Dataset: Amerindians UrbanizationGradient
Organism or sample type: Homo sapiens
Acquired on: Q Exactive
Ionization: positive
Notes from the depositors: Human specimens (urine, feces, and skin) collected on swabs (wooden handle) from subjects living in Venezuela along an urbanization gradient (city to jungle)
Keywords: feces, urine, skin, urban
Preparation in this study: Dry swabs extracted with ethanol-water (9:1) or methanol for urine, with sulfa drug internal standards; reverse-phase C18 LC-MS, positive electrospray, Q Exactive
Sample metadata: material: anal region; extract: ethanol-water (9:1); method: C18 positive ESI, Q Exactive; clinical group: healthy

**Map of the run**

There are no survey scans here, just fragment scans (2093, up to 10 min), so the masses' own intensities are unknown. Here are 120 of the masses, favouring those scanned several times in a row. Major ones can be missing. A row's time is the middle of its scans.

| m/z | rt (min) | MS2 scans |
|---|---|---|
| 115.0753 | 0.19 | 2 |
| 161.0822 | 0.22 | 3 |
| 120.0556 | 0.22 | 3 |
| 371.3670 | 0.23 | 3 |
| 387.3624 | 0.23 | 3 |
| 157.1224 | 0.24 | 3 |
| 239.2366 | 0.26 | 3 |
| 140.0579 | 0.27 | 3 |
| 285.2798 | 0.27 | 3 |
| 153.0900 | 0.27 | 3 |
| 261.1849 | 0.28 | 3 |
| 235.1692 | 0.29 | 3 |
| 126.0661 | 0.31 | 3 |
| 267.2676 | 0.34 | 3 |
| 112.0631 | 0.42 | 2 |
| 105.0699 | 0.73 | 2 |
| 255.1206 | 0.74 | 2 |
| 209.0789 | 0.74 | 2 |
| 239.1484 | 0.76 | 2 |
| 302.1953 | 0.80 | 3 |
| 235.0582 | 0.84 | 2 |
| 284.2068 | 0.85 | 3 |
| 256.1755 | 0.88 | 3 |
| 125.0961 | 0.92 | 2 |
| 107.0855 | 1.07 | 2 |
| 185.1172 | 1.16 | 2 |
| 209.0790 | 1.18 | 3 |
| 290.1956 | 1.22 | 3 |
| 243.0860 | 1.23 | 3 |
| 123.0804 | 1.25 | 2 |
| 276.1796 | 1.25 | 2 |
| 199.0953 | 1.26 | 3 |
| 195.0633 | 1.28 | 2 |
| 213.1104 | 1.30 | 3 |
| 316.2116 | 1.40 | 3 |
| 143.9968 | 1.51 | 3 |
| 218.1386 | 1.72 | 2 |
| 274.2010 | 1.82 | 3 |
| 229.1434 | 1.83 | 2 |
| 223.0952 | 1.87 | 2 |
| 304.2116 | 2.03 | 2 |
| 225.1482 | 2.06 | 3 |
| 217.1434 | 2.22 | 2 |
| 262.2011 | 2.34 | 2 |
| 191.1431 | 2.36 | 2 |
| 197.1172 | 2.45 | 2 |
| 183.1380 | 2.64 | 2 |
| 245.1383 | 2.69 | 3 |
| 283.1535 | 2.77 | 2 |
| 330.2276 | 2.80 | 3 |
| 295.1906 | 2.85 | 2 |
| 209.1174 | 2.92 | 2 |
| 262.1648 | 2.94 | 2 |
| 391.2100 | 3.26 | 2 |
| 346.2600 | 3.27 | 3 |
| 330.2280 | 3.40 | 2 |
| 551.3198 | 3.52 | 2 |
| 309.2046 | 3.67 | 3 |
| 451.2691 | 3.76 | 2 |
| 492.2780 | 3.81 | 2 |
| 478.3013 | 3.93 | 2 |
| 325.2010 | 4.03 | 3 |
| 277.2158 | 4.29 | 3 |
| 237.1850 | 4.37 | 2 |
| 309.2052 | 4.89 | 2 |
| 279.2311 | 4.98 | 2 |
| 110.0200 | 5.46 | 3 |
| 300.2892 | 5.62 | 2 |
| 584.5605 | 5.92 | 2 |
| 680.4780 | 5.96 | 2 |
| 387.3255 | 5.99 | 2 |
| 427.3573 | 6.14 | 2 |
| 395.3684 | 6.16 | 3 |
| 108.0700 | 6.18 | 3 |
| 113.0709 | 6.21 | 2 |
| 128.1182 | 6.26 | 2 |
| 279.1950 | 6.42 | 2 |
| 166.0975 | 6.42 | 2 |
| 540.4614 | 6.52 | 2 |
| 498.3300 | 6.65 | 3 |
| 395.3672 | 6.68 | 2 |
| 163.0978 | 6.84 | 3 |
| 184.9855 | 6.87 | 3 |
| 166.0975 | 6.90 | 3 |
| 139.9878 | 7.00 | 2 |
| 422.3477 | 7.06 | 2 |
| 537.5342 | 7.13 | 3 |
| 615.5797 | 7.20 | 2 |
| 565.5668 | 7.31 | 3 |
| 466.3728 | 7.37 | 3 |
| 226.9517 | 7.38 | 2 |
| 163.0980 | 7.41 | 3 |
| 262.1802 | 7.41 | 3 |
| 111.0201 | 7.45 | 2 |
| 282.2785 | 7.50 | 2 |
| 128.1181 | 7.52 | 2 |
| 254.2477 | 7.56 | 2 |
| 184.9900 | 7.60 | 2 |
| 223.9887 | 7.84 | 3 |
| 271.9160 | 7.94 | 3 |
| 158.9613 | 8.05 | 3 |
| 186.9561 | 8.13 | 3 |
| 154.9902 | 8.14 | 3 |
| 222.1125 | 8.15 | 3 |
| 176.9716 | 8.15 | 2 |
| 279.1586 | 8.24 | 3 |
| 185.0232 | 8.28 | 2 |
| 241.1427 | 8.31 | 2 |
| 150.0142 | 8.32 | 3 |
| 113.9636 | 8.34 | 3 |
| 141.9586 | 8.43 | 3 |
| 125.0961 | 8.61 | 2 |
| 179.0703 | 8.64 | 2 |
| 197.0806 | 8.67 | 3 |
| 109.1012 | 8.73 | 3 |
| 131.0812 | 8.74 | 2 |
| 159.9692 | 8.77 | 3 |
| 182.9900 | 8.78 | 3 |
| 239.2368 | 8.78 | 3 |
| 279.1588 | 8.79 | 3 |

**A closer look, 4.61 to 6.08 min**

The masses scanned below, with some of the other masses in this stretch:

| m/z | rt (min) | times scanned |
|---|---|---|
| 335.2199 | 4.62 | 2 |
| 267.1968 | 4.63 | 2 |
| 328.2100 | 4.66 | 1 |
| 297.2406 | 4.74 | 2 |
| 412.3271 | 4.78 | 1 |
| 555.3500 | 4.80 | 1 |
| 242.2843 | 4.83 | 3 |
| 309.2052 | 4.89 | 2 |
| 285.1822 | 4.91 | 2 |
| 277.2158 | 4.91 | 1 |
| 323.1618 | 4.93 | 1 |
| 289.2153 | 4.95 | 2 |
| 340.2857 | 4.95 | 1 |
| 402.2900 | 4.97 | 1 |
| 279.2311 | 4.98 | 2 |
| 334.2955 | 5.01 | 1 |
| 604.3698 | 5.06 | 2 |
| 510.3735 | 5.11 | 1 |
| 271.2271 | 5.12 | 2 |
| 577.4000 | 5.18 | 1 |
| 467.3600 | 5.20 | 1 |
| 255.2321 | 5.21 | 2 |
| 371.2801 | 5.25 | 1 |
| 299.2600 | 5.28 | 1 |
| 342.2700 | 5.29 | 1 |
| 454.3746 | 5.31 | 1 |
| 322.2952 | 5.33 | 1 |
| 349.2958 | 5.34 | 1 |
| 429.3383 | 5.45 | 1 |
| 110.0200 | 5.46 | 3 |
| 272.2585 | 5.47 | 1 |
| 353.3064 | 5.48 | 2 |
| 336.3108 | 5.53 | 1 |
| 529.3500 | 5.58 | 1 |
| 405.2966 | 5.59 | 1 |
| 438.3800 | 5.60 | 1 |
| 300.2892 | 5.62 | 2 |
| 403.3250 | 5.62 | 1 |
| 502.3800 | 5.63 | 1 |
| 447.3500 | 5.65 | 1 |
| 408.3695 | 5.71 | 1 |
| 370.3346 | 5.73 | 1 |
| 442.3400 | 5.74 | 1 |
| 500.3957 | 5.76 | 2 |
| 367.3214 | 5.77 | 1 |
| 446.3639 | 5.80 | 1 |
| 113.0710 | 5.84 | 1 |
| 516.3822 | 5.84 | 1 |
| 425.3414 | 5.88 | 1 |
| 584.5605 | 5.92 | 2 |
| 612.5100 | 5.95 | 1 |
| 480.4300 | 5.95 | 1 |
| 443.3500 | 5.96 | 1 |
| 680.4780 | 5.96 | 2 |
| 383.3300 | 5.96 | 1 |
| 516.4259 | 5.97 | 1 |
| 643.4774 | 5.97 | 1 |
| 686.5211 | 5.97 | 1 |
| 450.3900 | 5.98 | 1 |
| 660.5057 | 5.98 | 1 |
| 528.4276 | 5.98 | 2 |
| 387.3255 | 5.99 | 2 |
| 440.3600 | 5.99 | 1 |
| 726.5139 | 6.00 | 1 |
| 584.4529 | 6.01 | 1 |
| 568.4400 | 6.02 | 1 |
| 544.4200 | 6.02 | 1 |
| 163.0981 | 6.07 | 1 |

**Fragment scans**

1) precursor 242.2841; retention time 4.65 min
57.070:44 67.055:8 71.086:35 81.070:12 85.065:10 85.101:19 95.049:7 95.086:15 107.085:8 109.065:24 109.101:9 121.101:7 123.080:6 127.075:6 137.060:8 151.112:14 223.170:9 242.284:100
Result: The ion is C16H36N+.

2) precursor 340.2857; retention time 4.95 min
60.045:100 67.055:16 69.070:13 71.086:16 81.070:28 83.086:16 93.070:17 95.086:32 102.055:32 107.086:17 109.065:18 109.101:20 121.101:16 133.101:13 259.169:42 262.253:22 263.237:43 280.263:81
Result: Ion formula probably C20H38NO3+. Another ion of the same compound would help confirm this. Confidence 0.84.
Peak formulas, by exact mass: 60.045 C2H6NO+; 67.055 C5H7+; 69.070 C5H9+; 71.086 C5H11+; 81.070 C6H9+; 83.086 C6H11+; 93.070 C7H9+; 95.086 C7H11+; 102.055 C4H8NO2+; 107.086 C8H11+; 109.065 C7H9O+; 109.101 C8H13+; 262.253 C18H32N+ (loss of C2H6O3); 263.237 C18H31O+ (loss of C2H7NO2); 280.263 C18H34NO+ (loss of C2H4O2)

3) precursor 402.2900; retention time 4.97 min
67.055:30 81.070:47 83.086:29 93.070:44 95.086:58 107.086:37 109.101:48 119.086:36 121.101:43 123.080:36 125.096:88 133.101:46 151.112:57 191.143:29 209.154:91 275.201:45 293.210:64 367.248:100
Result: Low-mass fragments fit 151.112 C10H15O+, 119.086 C9H11+, 109.101 C8H13+, 107.086 C8H11+, 95.086 C7H11+, 93.070 C7H9+, 83.086 C6H11+, 81.070 C6H9+, 67.055 C5H7+. No confident formula. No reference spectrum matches.

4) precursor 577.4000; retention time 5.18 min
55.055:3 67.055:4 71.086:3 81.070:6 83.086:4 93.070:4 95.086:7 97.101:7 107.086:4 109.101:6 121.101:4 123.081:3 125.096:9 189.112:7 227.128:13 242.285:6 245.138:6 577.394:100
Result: Formula candidates: C36H53N2O4+ 0.52. Assuming C36H53N2O4+: fragments: 242.285 C16H36N+, 227.128 C12H19O4+, 189.112 C9H17O4+, 109.101 C8H13+, 107.086 C8H11+, 97.101 C7H13+, 95.086 C7H11+, 93.070 C7H9+, 83.086 C6H11+, 81.070 C6H9+, 71.086 C5H11+, 67.055 C5H7+, 55.055 C4H7+. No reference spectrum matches.

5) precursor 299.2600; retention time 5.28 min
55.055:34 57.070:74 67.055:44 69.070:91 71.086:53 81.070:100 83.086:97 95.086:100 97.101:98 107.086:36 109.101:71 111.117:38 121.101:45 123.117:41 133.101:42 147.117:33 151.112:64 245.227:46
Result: Ion C18H35O3+, likely [M+H]+ of C18H34O3; structure open. Confidence 0.83. Class: Fatty Acyls.
Chance of each structure for C18H34O3 [M+H]+: 9-Oxooctadecanoic acid, CCCCCCCCCC(=O)CCCCCCCC(=O)O (46%); 10-Oxooctadecanoic acid, CCCCCCCCC(=O)CCCCCCCCC(=O)O (5%); FA 18:1+1O, CCCCCCCCC1OC1CCCCCCCC(=O)O (4%); none of these (45%)
Peak formulas, by exact mass: 55.055 C4H7+; 57.070 C4H9+; 67.055 C5H7+; 69.070 C5H9+; 71.086 C5H11+; 81.070 C6H9+; 83.086 C6H11+; 95.086 C7H11+; 97.101 C7H13+; 107.086 C8H11+; 109.101 C8H13+; 111.117 C8H15+; 123.117 C9H15+; 147.117 C11H15+; 151.112 C10H15O+; 245.227 C18H29+ (loss of 3 H2O)

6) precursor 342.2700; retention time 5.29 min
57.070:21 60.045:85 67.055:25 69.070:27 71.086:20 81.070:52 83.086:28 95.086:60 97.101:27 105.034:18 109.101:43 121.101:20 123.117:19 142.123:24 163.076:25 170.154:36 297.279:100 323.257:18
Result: Low-mass fragments fit 142.123 C8H16NO+, 123.117 C9H15+, 109.101 C8H13+, 97.101 C7H13+, 95.086 C7H11+, 83.086 C6H11+, 81.070 C6H9+, 71.086 C5H11+, 69.070 C5H9+, 67.055 C5H7+, 60.045 C2H6NO+, 57.070 C4H9+. No confident formula. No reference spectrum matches.

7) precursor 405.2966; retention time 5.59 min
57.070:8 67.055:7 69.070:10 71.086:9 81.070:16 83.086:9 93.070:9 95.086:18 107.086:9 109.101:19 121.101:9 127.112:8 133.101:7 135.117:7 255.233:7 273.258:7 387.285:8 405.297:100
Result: Ion formula probably C23H42NaO4+. Another ion of the same compound would help confirm this. Confidence 0.65.
Peak formulas, by exact mass: 57.070 C4H9+; 67.055 C5H7+; 69.070 C5H9+; 71.086 C5H11+; 81.070 C6H9+; 83.086 C6H11+; 93.070 C7H9+; 95.086 C7H11+; 107.086 C8H11+; 109.101 C8H13+; 127.112 C8H15O+; 135.117 C10H15+; 255.233 C16H31O2+; 273.258 C20H33+; 405.297 precursor

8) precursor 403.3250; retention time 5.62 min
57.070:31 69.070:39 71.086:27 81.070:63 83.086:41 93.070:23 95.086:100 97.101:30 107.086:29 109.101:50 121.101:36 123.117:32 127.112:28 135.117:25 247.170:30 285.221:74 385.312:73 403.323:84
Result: Low-mass fragments fit 135.117 C10H15+, 127.112 C8H15O+, 123.117 C9H15+, 109.101 C8H13+, 107.086 C8H11+, 97.101 C7H13+, 95.086 C7H11+, 93.070 C7H9+, 83.086 C6H11+, 81.070 C6H9+, 71.086 C5H11+, 69.070 C5H9+, 57.070 C4H9+. No confident formula. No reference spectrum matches.

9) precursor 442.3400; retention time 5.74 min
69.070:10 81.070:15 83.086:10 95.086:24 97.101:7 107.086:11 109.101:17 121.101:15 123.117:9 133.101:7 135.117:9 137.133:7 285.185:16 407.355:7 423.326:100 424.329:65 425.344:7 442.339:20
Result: Ion C29H45O3+, likely [M+H]+ of C29H44O3; structure open. What was isolated is the M+1 isotope of that ion. Confidence 0.70.

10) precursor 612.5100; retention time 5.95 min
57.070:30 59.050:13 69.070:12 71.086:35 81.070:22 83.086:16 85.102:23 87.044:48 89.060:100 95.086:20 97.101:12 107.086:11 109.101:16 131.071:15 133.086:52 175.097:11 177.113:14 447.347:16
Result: Low-mass fragments fit 131.071 C6H11O3+, 109.101 C8H13+, 107.086 C8H11+, 97.101 C7H13+, 95.086 C7H11+, 89.060 C4H9O2+, 87.044 C4H7O2+, 85.102 C6H13+, 83.086 C6H11+, 81.070 C6H9+, 71.086 C5H11+, 69.070 C5H9+, 59.050 C3H7O+, 57.070 C4H9+. Possible markers: 89.060 (polyethylene glycol unit). No confident formula. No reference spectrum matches.

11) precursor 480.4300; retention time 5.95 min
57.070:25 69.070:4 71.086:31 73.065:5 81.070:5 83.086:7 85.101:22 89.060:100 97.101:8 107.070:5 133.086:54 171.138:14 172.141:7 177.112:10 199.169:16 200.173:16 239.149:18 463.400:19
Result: Low-mass fragments fit 171.138 C10H19O2+, 107.070 C4H11O3+, 97.101 C7H13+, 89.060 C4H9O2+, 85.101 C6H13+, 83.086 C6H11+, 81.070 C6H9+, 73.065 C4H9O+, 71.086 C5H11+, 57.070 C4H9+. Possible markers: 89.060 (polyethylene glycol unit). No confident formula. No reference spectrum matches.

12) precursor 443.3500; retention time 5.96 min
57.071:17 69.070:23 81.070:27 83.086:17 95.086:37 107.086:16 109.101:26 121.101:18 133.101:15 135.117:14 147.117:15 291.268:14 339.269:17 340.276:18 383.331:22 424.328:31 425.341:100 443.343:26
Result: Precursor loses H2O to 425.341. Low-mass fragments fit 147.117 C11H15+, 135.117 C10H15+, 109.101 C8H13+, 107.086 C8H11+, 95.086 C7H11+, 83.086 C6H11+, 81.070 C6H9+, 69.070 C5H9+, 57.071 C4H9+. No confident formula. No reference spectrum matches.

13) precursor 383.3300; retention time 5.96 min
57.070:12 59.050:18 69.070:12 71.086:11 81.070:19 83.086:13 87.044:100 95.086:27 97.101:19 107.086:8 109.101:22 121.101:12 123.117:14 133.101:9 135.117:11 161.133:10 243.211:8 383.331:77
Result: Ion formula probably C27H43O+. Another ion of the same compound would help confirm this. Confidence 0.70.
Peak formulas, by exact mass: 57.070 C4H9+; 59.050 C3H7O+; 69.070 C5H9+; 71.086 C5H11+; 81.070 C6H9+; 83.086 C6H11+; 95.086 C7H11+; 97.101 C7H13+; 107.086 C8H11+; 109.101 C8H13+; 123.117 C9H15+; 135.117 C10H15+; 161.133 C12H17+; 243.211 C18H27+; 383.331 precursor

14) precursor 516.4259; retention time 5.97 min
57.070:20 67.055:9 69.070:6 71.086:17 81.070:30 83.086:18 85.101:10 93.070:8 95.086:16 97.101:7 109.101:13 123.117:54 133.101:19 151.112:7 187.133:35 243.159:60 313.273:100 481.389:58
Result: Ion formula probably C29H58NO6+.
Peak formulas, by exact mass: 57.070 C4H9+; 67.055 C5H7+; 69.070 C5H9+; 71.086 C5H11+; 81.070 C6H9+; 83.086 C6H11+; 85.101 C6H13+; 93.070 C7H9+; 95.086 C7H11+; 97.101 C7H13+; 109.101 C8H13+; 123.117 C9H15+; 151.112 C10H15O+; 187.133 C10H19O3+; 243.159 C13H23O4+; 313.273 C19H37O3+; 481.389 C29H53O5+ (loss of H2O + NH3)

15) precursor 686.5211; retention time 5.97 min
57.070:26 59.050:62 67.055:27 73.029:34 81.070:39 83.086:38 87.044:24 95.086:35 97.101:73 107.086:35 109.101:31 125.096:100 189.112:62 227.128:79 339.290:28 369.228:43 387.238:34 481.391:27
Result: Ion formula probably C38H72NO9+.
Peak formulas, by exact mass: 57.070 C4H9+; 59.050 C3H7O+; 67.055 C5H7+; 73.029 C3H5O2+; 81.070 C6H9+; 83.086 C6H11+; 87.044 C4H7O2+; 95.086 C7H11+; 97.101 C7H13+; 107.086 C8H11+; 109.101 C8H13+; 189.112 C9H17O4+; 227.128 C12H19O4+; 339.290 C21H39O3+; 369.228 C20H33O6+; 387.238 C20H35O7+; 481.391 C29H53O5+

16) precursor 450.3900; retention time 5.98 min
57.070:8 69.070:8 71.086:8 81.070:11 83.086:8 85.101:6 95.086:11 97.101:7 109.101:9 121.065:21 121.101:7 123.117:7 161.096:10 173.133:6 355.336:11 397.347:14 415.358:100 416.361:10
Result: Low-mass fragments fit 173.133 C13H17+, 123.117 C9H15+, 121.065 C8H9O+, 109.101 C8H13+, 97.101 C7H13+, 95.086 C7H11+, 85.101 C6H13+, 83.086 C6H11+, 81.070 C6H9+, 71.086 C5H11+, 69.070 C5H9+, 57.070 C4H9+. No confident formula. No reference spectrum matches.

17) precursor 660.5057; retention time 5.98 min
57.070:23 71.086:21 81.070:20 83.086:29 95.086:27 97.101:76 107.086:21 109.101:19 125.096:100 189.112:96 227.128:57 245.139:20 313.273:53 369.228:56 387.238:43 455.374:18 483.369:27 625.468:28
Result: Ion formula probably C36H70NO9+.
Peak formulas, by exact mass: 57.070 C4H9+; 71.086 C5H11+; 81.070 C6H9+; 83.086 C6H11+; 95.086 C7H11+; 97.101 C7H13+; 107.086 C8H11+; 109.101 C8H13+; 189.112 C9H17O4+; 227.128 C12H19O4+; 245.139 C12H21O5+; 313.273 C19H37O3+; 387.238 C20H35O7+; 455.374 C27H51O5+; 483.369 C28H51O6+; 625.468 C36H65O8+ (loss of H2O + NH3)

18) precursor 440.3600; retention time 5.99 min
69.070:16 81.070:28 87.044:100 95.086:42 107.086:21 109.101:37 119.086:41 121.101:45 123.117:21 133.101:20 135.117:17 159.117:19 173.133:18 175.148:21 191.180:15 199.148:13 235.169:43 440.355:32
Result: Low-mass fragments fit 173.133 C13H17+, 159.117 C12H15+, 135.117 C10H15+, 123.117 C9H15+, 119.086 C9H11+, 109.101 C8H13+, 107.086 C8H11+, 95.086 C7H11+, 87.044 C4H7O2+, 81.070 C6H9+, 69.070 C5H9+. No confident formula. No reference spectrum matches.

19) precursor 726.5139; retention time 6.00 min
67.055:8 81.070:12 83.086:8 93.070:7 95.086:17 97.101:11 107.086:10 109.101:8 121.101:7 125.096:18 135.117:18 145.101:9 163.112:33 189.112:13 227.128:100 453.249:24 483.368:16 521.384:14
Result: Ion C40H72NO10+, likely [M+NH4]+ of C40H68O10; structure open. Confidence 0.81.
Peak formulas, by exact mass: 67.055 C5H7+; 81.070 C6H9+; 83.086 C6H11+; 93.070 C7H9+; 95.086 C7H11+; 97.101 C7H13+; 107.086 C8H11+; 109.101 C8H13+; 135.117 C10H15+; 145.101 C11H13+; 163.112 C11H15O+; 189.112 C9H17O4+; 227.128 C12H19O4+; 453.249 C24H37O8+; 483.368 C28H51O6+; 521.384 C31H53O6+

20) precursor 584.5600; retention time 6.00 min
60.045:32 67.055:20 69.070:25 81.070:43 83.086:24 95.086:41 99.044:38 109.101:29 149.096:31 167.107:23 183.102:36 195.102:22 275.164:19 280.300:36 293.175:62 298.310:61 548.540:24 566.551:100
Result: Likely the lipid Cer 36:0;O3 (C36H73NO4, [M+H]+). This scan alone may not settle the call. Confidence 0.76.
Peak formulas, by exact mass: 60.045 C2H6NO+; 67.055 C5H7+; 69.070 C5H9+; 81.070 C6H9+; 83.086 C6H11+; 95.086 C7H11+; 99.044 C5H7O2+; 109.101 C8H13+; 149.096 C10H13O+; 167.107 C10H15O2+; 183.102 C10H15O3+; 280.300 C19H38N+; 298.310 C19H40NO+; 548.540 C36H70NO2+ (loss of 2 H2O); 566.551 C36H72NO3+ (loss of H2O)

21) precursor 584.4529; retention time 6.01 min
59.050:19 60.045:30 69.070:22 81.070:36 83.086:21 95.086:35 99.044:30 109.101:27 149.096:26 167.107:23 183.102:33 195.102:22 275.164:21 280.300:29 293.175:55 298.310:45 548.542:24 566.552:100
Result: The ion is C33H62NO7+. This scan alone may not settle the call. Confidence 0.90.
Peak formulas, by exact mass: 59.050 C3H7O+; 69.070 C5H9+; 81.070 C6H9+; 83.086 C6H11+; 95.086 C7H11+; 99.044 C5H7O2+; 109.101 C8H13+; 149.096 C10H13O+; 167.107 C10H15O2+; 183.102 C10H15O3+; 195.102 C11H15O3+; 275.164 C17H23O3+; 280.300 C19H38N+; 293.175 C17H25O4+; 298.310 C19H40NO+

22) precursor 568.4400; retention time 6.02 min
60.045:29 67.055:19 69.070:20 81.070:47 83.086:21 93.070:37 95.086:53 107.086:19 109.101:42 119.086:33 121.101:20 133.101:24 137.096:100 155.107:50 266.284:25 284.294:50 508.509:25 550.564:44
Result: Low-mass fragments fit 155.107 C9H15O2+, 137.096 C9H13O+, 119.086 C9H11+, 109.101 C8H13+, 107.086 C8H11+, 95.086 C7H11+, 93.070 C7H9+, 83.086 C6H11+, 81.070 C6H9+, 69.070 C5H9+, 67.055 C5H7+, 60.045 C2H6NO+. Formula candidates: C29H62NO9+ 0.14. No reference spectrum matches.

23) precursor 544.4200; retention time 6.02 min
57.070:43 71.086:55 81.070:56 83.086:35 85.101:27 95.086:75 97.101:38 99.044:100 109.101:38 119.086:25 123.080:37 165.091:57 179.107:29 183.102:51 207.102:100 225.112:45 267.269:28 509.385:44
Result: Ion C30H58NO7+, likely [M+NH4]+ of C30H54O7; structure open. Confidence 0.85.
Peak formulas, by exact mass: 57.070 C4H9+; 71.086 C5H11+; 81.070 C6H9+; 83.086 C6H11+; 85.101 C6H13+; 95.086 C7H11+; 97.101 C7H13+; 99.044 C5H7O2+; 109.101 C8H13+; 119.086 C9H11+; 165.091 C10H13O2+; 179.107 C11H15O2+; 183.102 C10H15O3+; 207.102 C12H15O3+; 225.112 C12H17O4+; 267.269 C18H35O+; 509.385 C30H53O6+ (loss of H2O + NH3)

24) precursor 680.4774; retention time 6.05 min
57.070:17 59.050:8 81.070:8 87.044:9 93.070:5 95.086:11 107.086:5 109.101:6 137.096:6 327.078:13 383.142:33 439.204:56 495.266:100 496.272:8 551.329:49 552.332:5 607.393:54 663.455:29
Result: Likely Tris(2,4-di-tert-butylphenyl)phosphate, CC(C)(C)c1ccc(OP(=O)(Oc2ccc(C(C)(C)C)cc2C(C)(C)C)Oc2ccc(C(C)(C)C)cc2C(C)(C)C)c(C(C)(C)C)c1 (C42H63O4P, [M+NH4]+). Confidence 0.83. Class: Organic phosphoric acids and derivatives.
Chance of each structure for C42H63O4P [M+NH4]+: Tris(2,4-di-tert-butylphenyl)phosphate, CC(C)(C)c1ccc(OP(=O)(Oc2ccc(C(C)(C)C)cc2C(C)(C)C)Oc2ccc(C(C)(C)C)cc2C(C)(C)C)c(C(C)(C)C)c1 (83%); none of these (17%)
Peak formulas, by exact mass: 57.070 C4H9+ (*C(C)(C)C); 59.050 C3H7O+; 81.070 C6H9+; 93.070 C7H9+; 95.086 C7H11+; 107.086 C8H11+; 109.101 C8H13+; 137.096 C9H13O+; 327.078 C18H16O4P+; 383.142 C22H24O4P+; 439.204 C26H32O4P+; 495.266 C30H40O4P+; 551.329 C34H48O4P+; 607.393 C38H56O4P+ (loss of C4H11N); 663.455 C42H64O4P+ (loss of NH3)

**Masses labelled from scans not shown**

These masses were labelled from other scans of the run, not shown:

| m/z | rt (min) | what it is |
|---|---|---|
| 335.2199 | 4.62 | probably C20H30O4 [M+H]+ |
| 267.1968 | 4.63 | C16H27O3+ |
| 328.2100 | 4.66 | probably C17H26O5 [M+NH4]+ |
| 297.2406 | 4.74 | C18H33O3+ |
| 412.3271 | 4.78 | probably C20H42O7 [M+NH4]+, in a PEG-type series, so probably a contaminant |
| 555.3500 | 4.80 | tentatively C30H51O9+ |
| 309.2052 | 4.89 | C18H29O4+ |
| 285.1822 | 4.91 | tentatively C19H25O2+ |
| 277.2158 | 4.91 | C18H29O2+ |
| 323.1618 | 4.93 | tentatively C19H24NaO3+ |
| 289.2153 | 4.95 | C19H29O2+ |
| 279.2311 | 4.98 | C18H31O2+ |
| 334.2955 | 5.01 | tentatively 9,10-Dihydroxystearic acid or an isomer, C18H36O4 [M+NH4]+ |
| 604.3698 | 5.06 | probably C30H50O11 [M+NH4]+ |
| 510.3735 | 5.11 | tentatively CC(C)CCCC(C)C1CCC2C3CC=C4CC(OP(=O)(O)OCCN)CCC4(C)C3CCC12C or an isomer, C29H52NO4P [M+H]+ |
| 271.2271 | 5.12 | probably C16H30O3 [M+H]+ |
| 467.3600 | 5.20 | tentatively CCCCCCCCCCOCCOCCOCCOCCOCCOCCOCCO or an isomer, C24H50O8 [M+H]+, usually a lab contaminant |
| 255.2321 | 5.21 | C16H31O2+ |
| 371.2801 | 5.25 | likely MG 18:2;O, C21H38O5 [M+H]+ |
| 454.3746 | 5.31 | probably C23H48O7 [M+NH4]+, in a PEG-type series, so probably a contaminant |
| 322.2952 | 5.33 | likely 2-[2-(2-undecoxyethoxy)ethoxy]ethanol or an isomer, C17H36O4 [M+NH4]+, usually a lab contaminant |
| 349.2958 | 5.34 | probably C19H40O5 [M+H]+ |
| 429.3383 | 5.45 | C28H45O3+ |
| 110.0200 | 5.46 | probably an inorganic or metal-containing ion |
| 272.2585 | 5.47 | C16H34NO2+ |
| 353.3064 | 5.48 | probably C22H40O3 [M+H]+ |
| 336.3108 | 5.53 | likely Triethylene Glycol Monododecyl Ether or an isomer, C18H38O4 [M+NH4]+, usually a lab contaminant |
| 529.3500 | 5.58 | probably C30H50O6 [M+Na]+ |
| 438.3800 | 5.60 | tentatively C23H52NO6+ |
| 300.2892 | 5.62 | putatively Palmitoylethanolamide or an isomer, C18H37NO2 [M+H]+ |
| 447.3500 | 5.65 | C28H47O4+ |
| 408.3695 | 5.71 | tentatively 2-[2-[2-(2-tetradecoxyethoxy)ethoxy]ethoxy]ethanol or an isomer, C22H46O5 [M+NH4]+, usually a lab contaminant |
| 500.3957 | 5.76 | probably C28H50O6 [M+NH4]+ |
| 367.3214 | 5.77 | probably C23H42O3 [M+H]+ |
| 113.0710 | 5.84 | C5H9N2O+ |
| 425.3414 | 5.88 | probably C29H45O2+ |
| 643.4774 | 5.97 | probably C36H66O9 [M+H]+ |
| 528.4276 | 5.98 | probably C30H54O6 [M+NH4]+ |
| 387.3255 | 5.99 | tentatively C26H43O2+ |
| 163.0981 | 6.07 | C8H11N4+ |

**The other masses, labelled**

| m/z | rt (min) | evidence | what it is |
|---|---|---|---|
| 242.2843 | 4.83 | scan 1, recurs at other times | probably C16H36N+ (perhaps background, or a peak's tail) |
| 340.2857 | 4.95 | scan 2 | tentatively C20H38NO3+ |
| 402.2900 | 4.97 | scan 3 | unknown |
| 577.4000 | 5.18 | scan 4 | unknown |
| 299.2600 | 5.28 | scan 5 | probably C18H34O3 [M+H]+ |
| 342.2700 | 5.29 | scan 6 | unknown |
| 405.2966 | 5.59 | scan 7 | tentatively C23H42NaO4+ |
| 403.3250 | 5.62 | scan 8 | unknown |
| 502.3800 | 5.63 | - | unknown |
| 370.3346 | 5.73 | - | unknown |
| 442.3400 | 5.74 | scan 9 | perhaps an isotope peak of C29H45O3+ |
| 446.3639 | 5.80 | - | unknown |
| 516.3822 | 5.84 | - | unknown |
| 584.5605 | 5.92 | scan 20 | likely Cer 36:0;O3, C36H73NO4 [M+H]+ |
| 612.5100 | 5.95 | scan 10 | unknown |
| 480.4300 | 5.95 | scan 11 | unknown |
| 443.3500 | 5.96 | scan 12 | unknown |
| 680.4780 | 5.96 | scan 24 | likely Tris(2,4-di-tert-butylphenyl)phosphate, C42H63O4P [M+NH4]+, usually a lab contaminant |
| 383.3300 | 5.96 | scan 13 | tentatively C27H43O+ |
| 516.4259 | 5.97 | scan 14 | tentatively C29H58NO6+ |
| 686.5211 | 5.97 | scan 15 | tentatively C38H72NO9+ |
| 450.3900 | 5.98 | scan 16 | unknown |
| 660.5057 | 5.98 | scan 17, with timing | probably [M+NH4]+ of the molecule that gives 643.4774 (C36H66O9) |
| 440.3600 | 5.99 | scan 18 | unknown |
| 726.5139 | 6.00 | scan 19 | probably C40H68O10 [M+NH4]+ |
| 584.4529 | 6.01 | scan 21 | probably C33H62NO7+ |
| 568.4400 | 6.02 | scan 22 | unknown |
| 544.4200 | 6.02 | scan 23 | probably C30H54O7 [M+NH4]+ |

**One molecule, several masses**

- At 5.97 min, 2 masses probably come from one molecule, C36H66O9: 643.4774 [M+H]+ and 660.5057 [M+NH4]+.